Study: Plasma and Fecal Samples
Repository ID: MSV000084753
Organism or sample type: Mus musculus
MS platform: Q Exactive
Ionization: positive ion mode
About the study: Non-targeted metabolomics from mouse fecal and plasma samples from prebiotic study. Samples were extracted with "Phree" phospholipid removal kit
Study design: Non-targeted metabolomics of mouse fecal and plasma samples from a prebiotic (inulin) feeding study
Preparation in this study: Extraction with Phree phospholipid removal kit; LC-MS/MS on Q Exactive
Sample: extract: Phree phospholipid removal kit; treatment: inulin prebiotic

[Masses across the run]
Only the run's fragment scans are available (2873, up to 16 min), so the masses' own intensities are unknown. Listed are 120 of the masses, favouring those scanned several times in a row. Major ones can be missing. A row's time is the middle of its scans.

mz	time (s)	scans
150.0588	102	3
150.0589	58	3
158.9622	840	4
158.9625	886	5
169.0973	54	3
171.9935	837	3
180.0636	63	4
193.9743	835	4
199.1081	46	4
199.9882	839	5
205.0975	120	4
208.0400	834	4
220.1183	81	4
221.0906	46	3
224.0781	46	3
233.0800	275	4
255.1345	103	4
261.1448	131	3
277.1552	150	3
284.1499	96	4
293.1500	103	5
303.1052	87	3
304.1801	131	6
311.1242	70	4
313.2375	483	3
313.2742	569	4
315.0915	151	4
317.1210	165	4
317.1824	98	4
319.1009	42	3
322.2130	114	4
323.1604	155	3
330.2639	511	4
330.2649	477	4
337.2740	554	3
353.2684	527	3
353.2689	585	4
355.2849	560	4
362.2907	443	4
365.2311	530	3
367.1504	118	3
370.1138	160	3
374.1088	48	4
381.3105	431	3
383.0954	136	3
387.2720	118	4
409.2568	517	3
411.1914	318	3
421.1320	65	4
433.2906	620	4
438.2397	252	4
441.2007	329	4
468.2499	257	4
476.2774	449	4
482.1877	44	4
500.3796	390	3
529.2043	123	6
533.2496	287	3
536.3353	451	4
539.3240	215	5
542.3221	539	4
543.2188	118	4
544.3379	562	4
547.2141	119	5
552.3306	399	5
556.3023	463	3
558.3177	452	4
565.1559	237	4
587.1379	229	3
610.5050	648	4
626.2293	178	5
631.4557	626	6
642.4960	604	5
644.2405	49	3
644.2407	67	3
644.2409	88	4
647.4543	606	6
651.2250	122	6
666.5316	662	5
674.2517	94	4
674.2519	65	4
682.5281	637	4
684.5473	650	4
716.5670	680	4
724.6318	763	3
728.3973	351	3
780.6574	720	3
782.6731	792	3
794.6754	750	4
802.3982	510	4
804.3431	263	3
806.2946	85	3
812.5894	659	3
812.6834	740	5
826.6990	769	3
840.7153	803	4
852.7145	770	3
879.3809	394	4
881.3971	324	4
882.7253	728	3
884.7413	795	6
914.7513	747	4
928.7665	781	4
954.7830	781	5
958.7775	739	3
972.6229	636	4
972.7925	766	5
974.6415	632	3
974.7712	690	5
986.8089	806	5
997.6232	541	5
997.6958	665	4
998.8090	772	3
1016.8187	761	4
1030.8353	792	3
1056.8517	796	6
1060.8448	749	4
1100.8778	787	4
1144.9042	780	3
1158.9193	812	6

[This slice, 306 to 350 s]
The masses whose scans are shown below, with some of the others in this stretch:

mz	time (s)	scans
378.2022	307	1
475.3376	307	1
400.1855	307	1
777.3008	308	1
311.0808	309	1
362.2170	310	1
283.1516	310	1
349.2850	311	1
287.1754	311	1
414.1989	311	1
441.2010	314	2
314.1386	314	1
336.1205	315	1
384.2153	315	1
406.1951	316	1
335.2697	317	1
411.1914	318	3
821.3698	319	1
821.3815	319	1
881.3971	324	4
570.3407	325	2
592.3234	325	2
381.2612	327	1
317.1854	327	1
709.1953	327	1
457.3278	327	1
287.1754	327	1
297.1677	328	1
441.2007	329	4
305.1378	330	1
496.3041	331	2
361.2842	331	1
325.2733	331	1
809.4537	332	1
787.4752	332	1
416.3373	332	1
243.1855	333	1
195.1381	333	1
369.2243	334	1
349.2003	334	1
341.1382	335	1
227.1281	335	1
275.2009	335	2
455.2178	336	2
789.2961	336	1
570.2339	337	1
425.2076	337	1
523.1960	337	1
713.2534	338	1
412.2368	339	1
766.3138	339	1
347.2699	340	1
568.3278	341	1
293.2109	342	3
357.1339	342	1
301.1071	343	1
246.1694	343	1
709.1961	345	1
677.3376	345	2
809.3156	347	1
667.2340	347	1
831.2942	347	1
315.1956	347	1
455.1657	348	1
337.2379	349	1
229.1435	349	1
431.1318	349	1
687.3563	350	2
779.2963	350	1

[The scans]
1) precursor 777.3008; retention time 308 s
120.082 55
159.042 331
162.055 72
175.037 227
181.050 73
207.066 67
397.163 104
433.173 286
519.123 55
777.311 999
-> Fragments with one fitting formula: 120.082 C8H10N+.

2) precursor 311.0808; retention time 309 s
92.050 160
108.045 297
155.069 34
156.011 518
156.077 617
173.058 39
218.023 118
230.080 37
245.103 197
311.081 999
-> C12H14N4O4S, seen as [M+H]+. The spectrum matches Sulfadimethoxine, COc1cc(NS(=O)(=O)c2ccc(N)cc2)nc(OC)n1 (MSI level 2). No standard was run, so an isomer is possible. Class: Benzene and substituted derivatives.
Peak assignments: m/z 92.050 C6H6N+ (piece *c1ccc(N)cc1); m/z 108.045 C6H6NO+; m/z 156.011 C6H6NO2S+ (piece *S(=O)(=O)c1ccc(N)cc1); m/z 156.077 C6H10N3O2+ (piece *Nc1cc(OC)nc(OC)n1); m/z 218.023 C6H8N3O4S+ (piece *S(=O)(=O)Nc1cc(OC)nc(OC)n1); m/z 245.103 C12H13N4O2+ (H2O2S lost); m/z 311.081 C12H15N4O4S+ (precursor)

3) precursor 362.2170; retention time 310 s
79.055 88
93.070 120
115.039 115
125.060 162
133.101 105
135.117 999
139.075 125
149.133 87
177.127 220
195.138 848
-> Level 3: related to the [M+NH4]+ ion of 2-[2-[(Z)-pent-2-enyl]-3-[3,4,5-trihydroxy-6-(hydroxymethyl)oxan-2-yl]oxycyclopentyl]acetic acid, CCC=CCC1C(CC(=O)O)CCC1OC1OC(CO)C(O)C(O)C1O, with -CH2O (-30.0106 Da). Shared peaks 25, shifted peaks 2. So [M+NH4]+ of C17H28O7. The formula is firmer than the structure.
Peak assignments: m/z 79.055 C6H7+; m/z 93.070 C7H9+; m/z 115.039 C5H7O3+; m/z 125.060 C7H9O2+; m/z 133.101 C10H13+; m/z 135.117 C10H15+; m/z 139.075 C8H11O2+; m/z 149.133 C11H17+; m/z 177.127 C12H17O+; m/z 195.138 C12H19O2+

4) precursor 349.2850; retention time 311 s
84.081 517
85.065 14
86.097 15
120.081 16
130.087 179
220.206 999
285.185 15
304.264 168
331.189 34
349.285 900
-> Formula C21H36N2O2 ([M+H]+), rings plus double bonds: 5. No structure assigned.
Peak assignments: m/z 84.081 C5H10N+; m/z 130.087 C6H12NO2+; m/z 220.206 C15H26N+; m/z 304.264 C20H34NO+ (CH3NO lost); m/z 349.285 C21H37N2O2+ (precursor)

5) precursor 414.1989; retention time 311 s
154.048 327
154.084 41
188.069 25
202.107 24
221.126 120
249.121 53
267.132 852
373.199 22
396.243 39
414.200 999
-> Ion C20H29N3NaO5+, likely [M+Na]+ of C20H29N3O5; structure open.
Peak assignments: m/z 154.048 C5H9NNaO3+; m/z 154.084 C6H13NNaO2+; m/z 221.126 C10H18N2NaO2+; m/z 249.121 C11H18N2NaO3+; m/z 267.132 C11H20N2NaO4+; m/z 414.200 C20H29N3NaO5+ (precursor)

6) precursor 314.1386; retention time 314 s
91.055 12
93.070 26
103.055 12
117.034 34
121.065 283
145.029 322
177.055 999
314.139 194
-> Putatively feruloyltyramine (C18H19NO4, [M+H]+): COc1cc(C=CC(=O)NCCc2ccc(O)cc2)ccc1O. (Phenols).
Peak assignments: m/z 91.055 C7H7+ benzyl/tropylium; m/z 93.070 C7H9+; m/z 103.055 C8H7+; m/z 117.034 C8H5O+; m/z 121.065 C8H9O+ (piece *CCc1ccc(O)cc1); m/z 145.029 C9H5O2+; m/z 177.055 C10H9O3+ feruloyl acylium; m/z 314.139 C18H20NO4+ (precursor)

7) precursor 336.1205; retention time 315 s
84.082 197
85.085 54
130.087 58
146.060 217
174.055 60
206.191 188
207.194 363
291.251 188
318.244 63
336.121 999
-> Appears at about the same time as scan 6, and the two masses fit one molecule, C18H19NO4, as [M+H]+ there and [M+Na]+ here. So this ion is probably C18H19NNaO4+.

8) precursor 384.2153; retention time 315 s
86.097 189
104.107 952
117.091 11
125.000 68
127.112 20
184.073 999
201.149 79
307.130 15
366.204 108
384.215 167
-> A weak lead: LPC 8:0, C16H34NO7P, [M+H]+.
Peak assignments: m/z 86.097 C5H12N+; m/z 104.107 C5H14NO+; m/z 125.000 C2H6O4P+; m/z 184.073 C5H15NO4P+; m/z 201.149 C11H21O3+; m/z 366.204 C16H33NO6P+ (H2O lost); m/z 384.215 C16H35NO7P+ (precursor)

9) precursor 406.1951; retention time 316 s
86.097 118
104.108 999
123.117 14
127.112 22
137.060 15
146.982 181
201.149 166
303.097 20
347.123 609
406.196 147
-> A weak lead: LPC 8:0, C16H34NO7P, [M+Na]+.
Peak assignments: m/z 86.097 C5H12N+; m/z 104.108 C5H14NO+; m/z 146.982 C2H5NaO4P+; m/z 201.149 C11H21O3+; m/z 347.123 C13H25NaO7P+ (C3H9N lost); m/z 406.196 C16H34NNaO7P+ (precursor)

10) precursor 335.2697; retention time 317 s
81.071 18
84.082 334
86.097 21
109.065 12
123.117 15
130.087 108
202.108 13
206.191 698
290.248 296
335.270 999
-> Ion formula C20H35N2O2+; adduct and structure open.
Peak assignments: m/z 84.082 C5H10N+; m/z 130.087 C6H12NO2+; m/z 206.191 C14H24N+; m/z 290.248 C19H32NO+ (CH3NO lost); m/z 335.270 C20H35N2O2+ (precursor)

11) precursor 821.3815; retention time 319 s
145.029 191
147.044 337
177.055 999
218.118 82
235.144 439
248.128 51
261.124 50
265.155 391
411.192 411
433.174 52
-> Ion formula probably C46H53N4O10+.
Peak assignments: m/z 145.029 C9H5O2+; m/z 147.044 C9H7O2+; m/z 177.055 C10H9O3+; m/z 218.118 C13H16NO2+; m/z 235.144 C13H19N2O2+; m/z 248.128 C14H18NO3+; m/z 261.124 C14H17N2O3+; m/z 265.155 C14H21N2O3+; m/z 411.192 C23H27N2O5+; m/z 433.174 C20H25N4O7+

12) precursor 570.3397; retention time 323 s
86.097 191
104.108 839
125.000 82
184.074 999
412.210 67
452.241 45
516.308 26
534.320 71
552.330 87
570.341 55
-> A weak lead: LPC 18:1;O3, C26H52NO10P, [M+H]+.
Peak assignments: m/z 86.097 C5H12N+; m/z 104.108 C5H14NO+; m/z 125.000 C2H6O4P+; m/z 184.074 C5H15NO4P+; m/z 412.210 C17H35NO8P+; m/z 452.241 C20H39NO8P+; m/z 534.320 C26H49NO8P+ (2 H2O lost); m/z 552.330 C26H51NO9P+ (H2O lost); m/z 570.341 C26H53NO10P+ (precursor)

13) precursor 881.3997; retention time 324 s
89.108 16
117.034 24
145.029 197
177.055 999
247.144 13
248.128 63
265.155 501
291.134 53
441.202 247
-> Ion formula C48H57N4O12+; adduct and structure open. Class: Cinnamic acids and derivatives.
Peak assignments: m/z 145.029 C9H5O2+; m/z 177.055 C10H9O3+; m/z 248.128 C14H18NO3+; m/z 265.155 C14H21N2O3+; m/z 291.134 C15H19N2O4+; m/z 441.202 C24H29N2O6+

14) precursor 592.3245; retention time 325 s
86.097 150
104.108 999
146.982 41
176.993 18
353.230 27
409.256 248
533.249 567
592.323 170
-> Appears at about the same time as scan 12, and the two masses fit one molecule, C26H52NO10P, as [M+H]+ there and [M+Na]+ here. The ion is then C26H52NNaO10P+.
Peak assignments: m/z 86.097 C5H12N+; m/z 104.108 C5H14NO+; m/z 146.982 C2H5NaO4P+; m/z 409.256 C21H38NaO6+; m/z 533.249 C23H43NaO10P+ (C3H9N lost); m/z 592.323 C26H52NNaO10P+ (precursor)

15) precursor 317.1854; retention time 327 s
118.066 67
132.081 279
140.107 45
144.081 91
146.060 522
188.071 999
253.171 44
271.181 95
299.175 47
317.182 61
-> Ion C18H25N2O3+, likely [M+H]+ of C18H24N2O3; structure open.
Peak assignments: m/z 118.066 C8H8N+; m/z 132.081 C9H10N+; m/z 140.107 C8H14NO+; m/z 144.081 C10H10N+; m/z 146.060 C9H8NO+; m/z 188.071 C11H10NO2+; m/z 253.171 C17H21N2+ (CH2O2 + H2O lost); m/z 271.181 C17H23N2O+ (CH2O2 lost); m/z 299.175 C18H23N2O2+ (H2O lost)

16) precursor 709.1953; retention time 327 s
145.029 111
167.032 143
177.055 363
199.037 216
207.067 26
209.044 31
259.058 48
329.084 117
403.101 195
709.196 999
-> Ion C30H38NaO18+, likely [M+Na]+ of C30H38O18; structure open. Class: Carboxylic acids and derivatives.
Ranked candidates for C30H38O18 [M+Na]+: COc1cc(C=CC(=O)OC2C(O)C(CO)OC2(COC(C)=O)OC2OC(COC(C)=O)C(O)C(OC(C)=O)C2OC(C)=O)ccc1O: 0.19; COc1cc(C=CC(=O)OCC2OC(COC(C)=O)(OC3OC(COC(C)=O)C(OC(C)=O)C(O)C3OC(C)=O)C(O)C2O)ccc1O: 0.17; not listed: 0.64
Peak assignments: m/z 145.029 C9H5O2+; m/z 167.032 C6H8NaO4+; m/z 177.055 C10H9O3+; m/z 199.037 C10H8NaO3+; m/z 259.058 C12H12NaO5+; m/z 329.084 C12H18NaO9+; m/z 403.101 C18H20NaO9+; m/z 709.196 C30H38NaO18+ (precursor)

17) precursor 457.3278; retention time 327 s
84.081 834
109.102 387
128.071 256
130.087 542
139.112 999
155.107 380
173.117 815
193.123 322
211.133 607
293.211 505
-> Ion C24H45N2O6+, likely [M+H]+ of C24H44N2O6; structure open.
Peak assignments: m/z 84.081 C5H10N+; m/z 109.102 C8H13+; m/z 128.071 C6H10NO2+; m/z 130.087 C6H12NO2+; m/z 139.112 C9H15O+; m/z 155.107 C9H15O2+; m/z 173.117 C9H17O3+; m/z 193.123 C12H17O2+; m/z 211.133 C12H19O3+; m/z 293.211 C18H29O3+

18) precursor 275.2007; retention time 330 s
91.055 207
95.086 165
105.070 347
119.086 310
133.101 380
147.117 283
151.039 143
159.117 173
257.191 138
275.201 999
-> Ion formula C18H27O2+; adduct and structure open. Class: Fatty Acyls.
Peak assignments: m/z 91.055 C7H7+; m/z 95.086 C7H11+; m/z 105.070 C8H9+; m/z 119.086 C9H11+; m/z 133.101 C10H13+; m/z 147.117 C11H15+; m/z 159.117 C12H15+; m/z 257.191 C18H25O+ (H2O lost); m/z 275.201 C18H27O2+ (precursor)

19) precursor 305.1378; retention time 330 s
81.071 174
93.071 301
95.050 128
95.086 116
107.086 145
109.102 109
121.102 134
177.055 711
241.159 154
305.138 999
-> Ion formula C17H21O5+; adduct and structure open.
Peak assignments: m/z 81.071 C6H9+; m/z 93.071 C7H9+; m/z 95.050 C6H7O+; m/z 95.086 C7H11+; m/z 107.086 C8H11+; m/z 109.102 C8H13+; m/z 121.102 C9H13+; m/z 177.055 C10H9O3+; m/z 305.138 C17H21O5+ (precursor)

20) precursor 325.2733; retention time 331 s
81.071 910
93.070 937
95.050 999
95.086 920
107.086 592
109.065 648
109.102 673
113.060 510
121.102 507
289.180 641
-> Best formula C20H36O3 as [M+H]+; not identified further.
Peak assignments: m/z 81.071 C6H9+; m/z 93.070 C7H9+; m/z 95.050 C6H7O+; m/z 95.086 C7H11+; m/z 107.086 C8H11+; m/z 109.065 C7H9O+; m/z 109.102 C8H13+; m/z 113.060 C6H9O2+; m/z 121.102 C9H13+

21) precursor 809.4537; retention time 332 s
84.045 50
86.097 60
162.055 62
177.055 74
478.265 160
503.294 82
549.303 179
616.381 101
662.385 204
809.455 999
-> Ion C39H62N8NaO9+, likely [M+Na]+ of C39H62N8O9; structure open. This ion alone may not settle the call.
Peak assignments: m/z 84.045 C4H6NO+; m/z 86.097 C5H12N+; m/z 162.055 C9H8NO2+; m/z 177.055 C10H9O3+; m/z 809.455 C39H62N8NaO9+ (precursor)

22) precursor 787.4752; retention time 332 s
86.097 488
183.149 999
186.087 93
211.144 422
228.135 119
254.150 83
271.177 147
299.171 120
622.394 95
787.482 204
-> Ion C39H63N8O9+, likely [M+H]+ of C39H62N8O9; structure open.
Peak assignments: m/z 86.097 C5H12N+; m/z 183.149 C10H19N2O+; m/z 186.087 C7H12N3O3+; m/z 211.144 C11H19N2O2+; m/z 228.135 C10H18N3O3+; m/z 254.150 C12H20N3O3+; m/z 271.177 C12H23N4O3+; m/z 787.482 C39H63N8O9+ (precursor)

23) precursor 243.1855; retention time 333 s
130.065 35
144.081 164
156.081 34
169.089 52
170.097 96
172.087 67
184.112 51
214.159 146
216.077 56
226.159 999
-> Ion C16H23N2+, likely [M+H]+ of C16H22N2; structure open.
Ranked candidates for C16H22N2 [M+H]+: 1-pentyl-2,3,4,9-tetrahydro-1H-pyrido[3,4-b]indole, CCCCCC1NCCc2c1[nH]c1ccccc21: 0.07; CCCCC1(C)NCCc2c1[nH]c1ccccc21 (in silico): 0.05; CC(C)CCC1NCCc2c1[nH]c1ccccc21 (in silico): 0.03; not listed: 0.85
Peak assignments: m/z 144.081 C10H10N+ (C6H13N lost); m/z 170.097 C12H12N+ (C4H11N lost); m/z 184.112 C13H14N+ (C3H9N lost); m/z 214.159 C15H20N+ (CH3N lost); m/z 226.159 C16H20N+ (NH3 lost)

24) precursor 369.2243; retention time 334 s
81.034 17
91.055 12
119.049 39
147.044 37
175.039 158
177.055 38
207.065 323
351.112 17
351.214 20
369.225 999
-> Ion formula probably C18H34NaO6+. This ion alone may not settle the call.

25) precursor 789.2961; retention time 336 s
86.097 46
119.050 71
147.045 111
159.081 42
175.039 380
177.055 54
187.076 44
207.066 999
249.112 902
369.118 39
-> Ion formula C39H49O17+; adduct and structure open. Class: Lignan glycosides.
Peak assignments: m/z 119.050 C8H7O+; m/z 147.045 C9H7O2+; m/z 159.081 C11H11O+; m/z 175.039 C10H7O3+; m/z 177.055 C10H9O3+; m/z 187.076 C12H11O2+; m/z 207.066 C11H11O4+; m/z 249.112 C14H17O4+

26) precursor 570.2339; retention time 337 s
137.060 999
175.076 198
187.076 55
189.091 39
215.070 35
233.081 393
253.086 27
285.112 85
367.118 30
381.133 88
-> Ion C30H36NO10+, likely [M+NH4]+ of C30H32O10; structure open.
Peak assignments: m/z 137.060 C8H9O2+; m/z 175.076 C11H11O2+; m/z 187.076 C12H11O2+; m/z 233.081 C13H13O4+; m/z 285.112 C17H17O4+; m/z 381.133 C22H21O6+

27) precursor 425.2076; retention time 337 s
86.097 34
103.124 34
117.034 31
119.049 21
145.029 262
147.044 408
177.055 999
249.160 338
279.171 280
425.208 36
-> Ion C24H29N2O5+, likely [M+H]+ of C24H28N2O5; structure open. Class: Cinnamic acids and derivatives.
Ranked candidates for C24H28N2O5 [M+H]+: COc1cc(C=CC(=O)NCCCCCNC(=O)C=Cc2ccc(O)cc2)ccc1O (in silico): 0.22; not listed: 0.78
Peak assignments: m/z 145.029 C9H5O2+; m/z 147.044 C9H7O2+; m/z 177.055 C10H9O3+; m/z 249.160 C14H21N2O2+; m/z 279.171 C15H23N2O3+; m/z 425.208 C24H29N2O5+ (precursor)

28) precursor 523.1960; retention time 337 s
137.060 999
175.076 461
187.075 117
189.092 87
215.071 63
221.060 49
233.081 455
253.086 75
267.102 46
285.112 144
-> Ion C29H31O9+, likely [M+H]+ of C29H30O9; structure open.
Peak assignments: m/z 137.060 C8H9O2+; m/z 175.076 C11H11O2+; m/z 187.075 C12H11O2+; m/z 189.092 C12H13O2+; m/z 215.071 C13H11O3+; m/z 221.060 C15H9O2+; m/z 233.081 C13H13O4+; m/z 253.086 C16H13O3+; m/z 267.102 C17H15O3+; m/z 285.112 C17H17O4+

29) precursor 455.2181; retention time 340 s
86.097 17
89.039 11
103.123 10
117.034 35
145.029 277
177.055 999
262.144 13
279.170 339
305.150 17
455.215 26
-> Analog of Diferuloyl putrescine (COc1cc(C=CC(=O)NCCCCNC(=O)C=Cc2ccc(O)c(OC)c2)ccc1O); mass difference +14.0157, +CH2. (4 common, 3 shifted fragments) Likely C25H30N2O6, observed as [M+H]+. Most simply one more CH2 (methylated form or homolog), position undetermined. The formula is firmer than the structure.
Peak assignments: m/z 117.034 C8H5O+; m/z 145.029 C9H5O2+; m/z 177.055 C10H9O3+; m/z 262.144 C15H20NO3+; m/z 279.170 C15H23N2O3+; m/z 305.150 C16H21N2O4+; m/z 455.215 C25H31N2O6+ (precursor)

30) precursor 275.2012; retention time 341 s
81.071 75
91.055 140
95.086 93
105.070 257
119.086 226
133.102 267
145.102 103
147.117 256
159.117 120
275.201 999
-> Ion formula C18H27O2+; adduct and structure open.
Peak assignments: m/z 81.071 C6H9+; m/z 91.055 C7H7+; m/z 95.086 C7H11+; m/z 105.070 C8H9+; m/z 119.086 C9H11+; m/z 133.102 C10H13+; m/z 145.102 C11H13+; m/z 147.117 C11H15+; m/z 159.117 C12H15+; m/z 275.201 C18H27O2+ (precursor)

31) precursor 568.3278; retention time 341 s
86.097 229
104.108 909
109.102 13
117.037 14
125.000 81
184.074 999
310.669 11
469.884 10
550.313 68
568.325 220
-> A weak lead: PC 18:1;O2, C26H50NO10P, [M+H]+.
Peak assignments: m/z 86.097 C5H12N+; m/z 104.108 C5H14NO+; m/z 125.000 C2H6O4P+; m/z 184.074 C5H15NO4P+; m/z 550.313 C26H49NO9P+ (H2O lost); m/z 568.325 C26H51NO10P+ (precursor)

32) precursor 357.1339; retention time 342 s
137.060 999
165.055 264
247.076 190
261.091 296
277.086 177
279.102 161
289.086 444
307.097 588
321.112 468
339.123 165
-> Ion formula C20H21O6+; adduct and structure open.
Peak assignments: m/z 137.060 C8H9O2+; m/z 165.055 C9H9O3+; m/z 247.076 C17H11O2+; m/z 261.091 C18H13O2+; m/z 277.086 C18H13O3+; m/z 279.102 C18H15O3+ (C2H6O3 lost); m/z 289.086 C19H13O3+; m/z 307.097 C19H15O4+; m/z 321.112 C20H17O4+ (2 H2O lost); m/z 339.123 C20H19O5+ (H2O lost)

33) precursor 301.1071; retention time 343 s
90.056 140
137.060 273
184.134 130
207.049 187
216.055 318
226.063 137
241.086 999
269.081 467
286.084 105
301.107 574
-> Ion C17H17O5+, likely [M+H]+ of C17H16O5; structure open.
Peak assignments: m/z 137.060 C8H9O2+; m/z 226.063 C14H10O3+•; m/z 241.086 C15H13O3+ (C2H4O2 lost); m/z 269.081 C16H13O4+ (CH4O lost); m/z 286.084 C16H14O5+•; m/z 301.107 C17H17O5+ (precursor)

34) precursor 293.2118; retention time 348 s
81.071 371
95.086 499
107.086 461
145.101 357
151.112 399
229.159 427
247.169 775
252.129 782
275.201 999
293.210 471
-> Ion formula C18H29O3+; adduct and structure open.
Peak assignments: m/z 81.071 C6H9+; m/z 95.086 C7H11+; m/z 107.086 C8H11+; m/z 145.101 C11H13+; m/z 151.112 C10H15O+; m/z 229.159 C16H21O+; m/z 247.169 C16H23O2+ (C2H6O lost); m/z 275.201 C18H27O2+ (H2O lost); m/z 293.210 C18H29O3+ (precursor)

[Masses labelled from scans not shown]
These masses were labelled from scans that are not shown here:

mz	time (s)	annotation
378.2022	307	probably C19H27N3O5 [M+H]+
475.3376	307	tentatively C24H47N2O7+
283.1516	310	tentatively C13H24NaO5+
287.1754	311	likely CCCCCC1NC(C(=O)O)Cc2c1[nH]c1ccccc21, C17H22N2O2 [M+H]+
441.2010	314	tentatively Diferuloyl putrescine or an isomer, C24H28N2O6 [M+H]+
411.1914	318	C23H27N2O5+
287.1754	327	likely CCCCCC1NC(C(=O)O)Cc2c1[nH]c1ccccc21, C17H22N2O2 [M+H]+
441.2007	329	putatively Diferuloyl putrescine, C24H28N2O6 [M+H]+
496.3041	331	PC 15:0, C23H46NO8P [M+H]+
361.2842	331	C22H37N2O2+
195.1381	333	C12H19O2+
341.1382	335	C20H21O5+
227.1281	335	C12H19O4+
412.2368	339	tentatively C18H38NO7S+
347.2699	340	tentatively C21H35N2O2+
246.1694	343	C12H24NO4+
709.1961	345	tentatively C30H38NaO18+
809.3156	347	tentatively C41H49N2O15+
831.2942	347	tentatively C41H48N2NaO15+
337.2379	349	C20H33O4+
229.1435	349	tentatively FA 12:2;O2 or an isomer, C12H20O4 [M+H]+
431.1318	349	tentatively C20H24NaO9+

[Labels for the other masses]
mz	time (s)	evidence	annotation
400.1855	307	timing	probably [M+Na]+ of the molecule that gives 378.2022 (C19H27N3O5)
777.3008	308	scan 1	unknown
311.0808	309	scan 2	putatively Sulfadimethoxine, C12H14N4O4S [M+H]+, often an added standard
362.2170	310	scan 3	probably C17H28O7 [M+NH4]+
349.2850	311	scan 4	probably C21H36N2O2 [M+H]+
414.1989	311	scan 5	probably C20H29N3O5 [M+Na]+
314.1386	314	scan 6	putatively feruloyltyramine, C18H19NO4 [M+H]+
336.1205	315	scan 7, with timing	probably [M+Na]+ of the molecule that gives 314.1386 (putatively feruloyltyramine)
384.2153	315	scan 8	tentatively LPC 8:0, C16H34NO7P [M+H]+
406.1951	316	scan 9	tentatively LPC 8:0, C16H34NO7P [M+Na]+
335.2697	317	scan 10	C20H35N2O2+
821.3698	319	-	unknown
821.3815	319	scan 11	tentatively C46H53N4O10+
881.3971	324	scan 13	C48H57N4O12+
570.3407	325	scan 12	tentatively LPC 18:1;O3, C26H52NO10P [M+H]+
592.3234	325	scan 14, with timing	probably [M+Na]+ of the molecule that gives 570.3407 (tentatively LPC 18:1;O3)
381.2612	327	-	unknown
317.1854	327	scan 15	probably C18H24N2O3 [M+H]+
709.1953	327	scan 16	probably C30H38O18 [M+Na]+
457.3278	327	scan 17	probably C24H44N2O6 [M+H]+
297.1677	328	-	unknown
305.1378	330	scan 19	C17H21O5+
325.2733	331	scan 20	probably C20H36O3 [M+H]+
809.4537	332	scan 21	probably C39H62N8O9 [M+Na]+
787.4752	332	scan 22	probably C39H62N8O9 [M+H]+
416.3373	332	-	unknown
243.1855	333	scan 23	probably C16H22N2 [M+H]+
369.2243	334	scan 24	tentatively C18H34NaO6+
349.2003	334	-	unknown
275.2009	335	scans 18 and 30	C18H27O2+
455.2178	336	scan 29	probably C25H30N2O6 [M+H]+
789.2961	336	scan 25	C39H49O17+
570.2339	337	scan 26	probably C30H32O10 [M+NH4]+
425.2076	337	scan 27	probably C24H28N2O5 [M+H]+
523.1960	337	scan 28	probably C29H30O9 [M+H]+
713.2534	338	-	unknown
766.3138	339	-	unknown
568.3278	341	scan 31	tentatively PC 18:1;O2, C26H50NO10P [M+H]+
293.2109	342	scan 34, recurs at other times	C18H29O3+ (perhaps background, or a peak's tail)
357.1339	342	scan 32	C20H21O6+
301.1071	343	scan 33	probably C17H16O5 [M+H]+
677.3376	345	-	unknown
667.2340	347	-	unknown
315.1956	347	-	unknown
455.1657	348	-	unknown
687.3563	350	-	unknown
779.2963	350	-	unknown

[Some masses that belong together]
- At 307 s, 2 masses probably come from one molecule, C19H27N3O5: 378.2022 [M+H]+ and 400.1855 [M+Na]+.
- At 314 s, 2 masses probably come from one molecule, putatively feruloyltyramine (C18H19NO4): 314.1386 [M+H]+ and 336.1205 [M+Na]+.
- At 325 s, 2 masses probably come from one molecule, tentatively LPC 18:1;O3 (C26H52NO10P): 570.3407 [M+H]+ and 592.3234 [M+Na]+.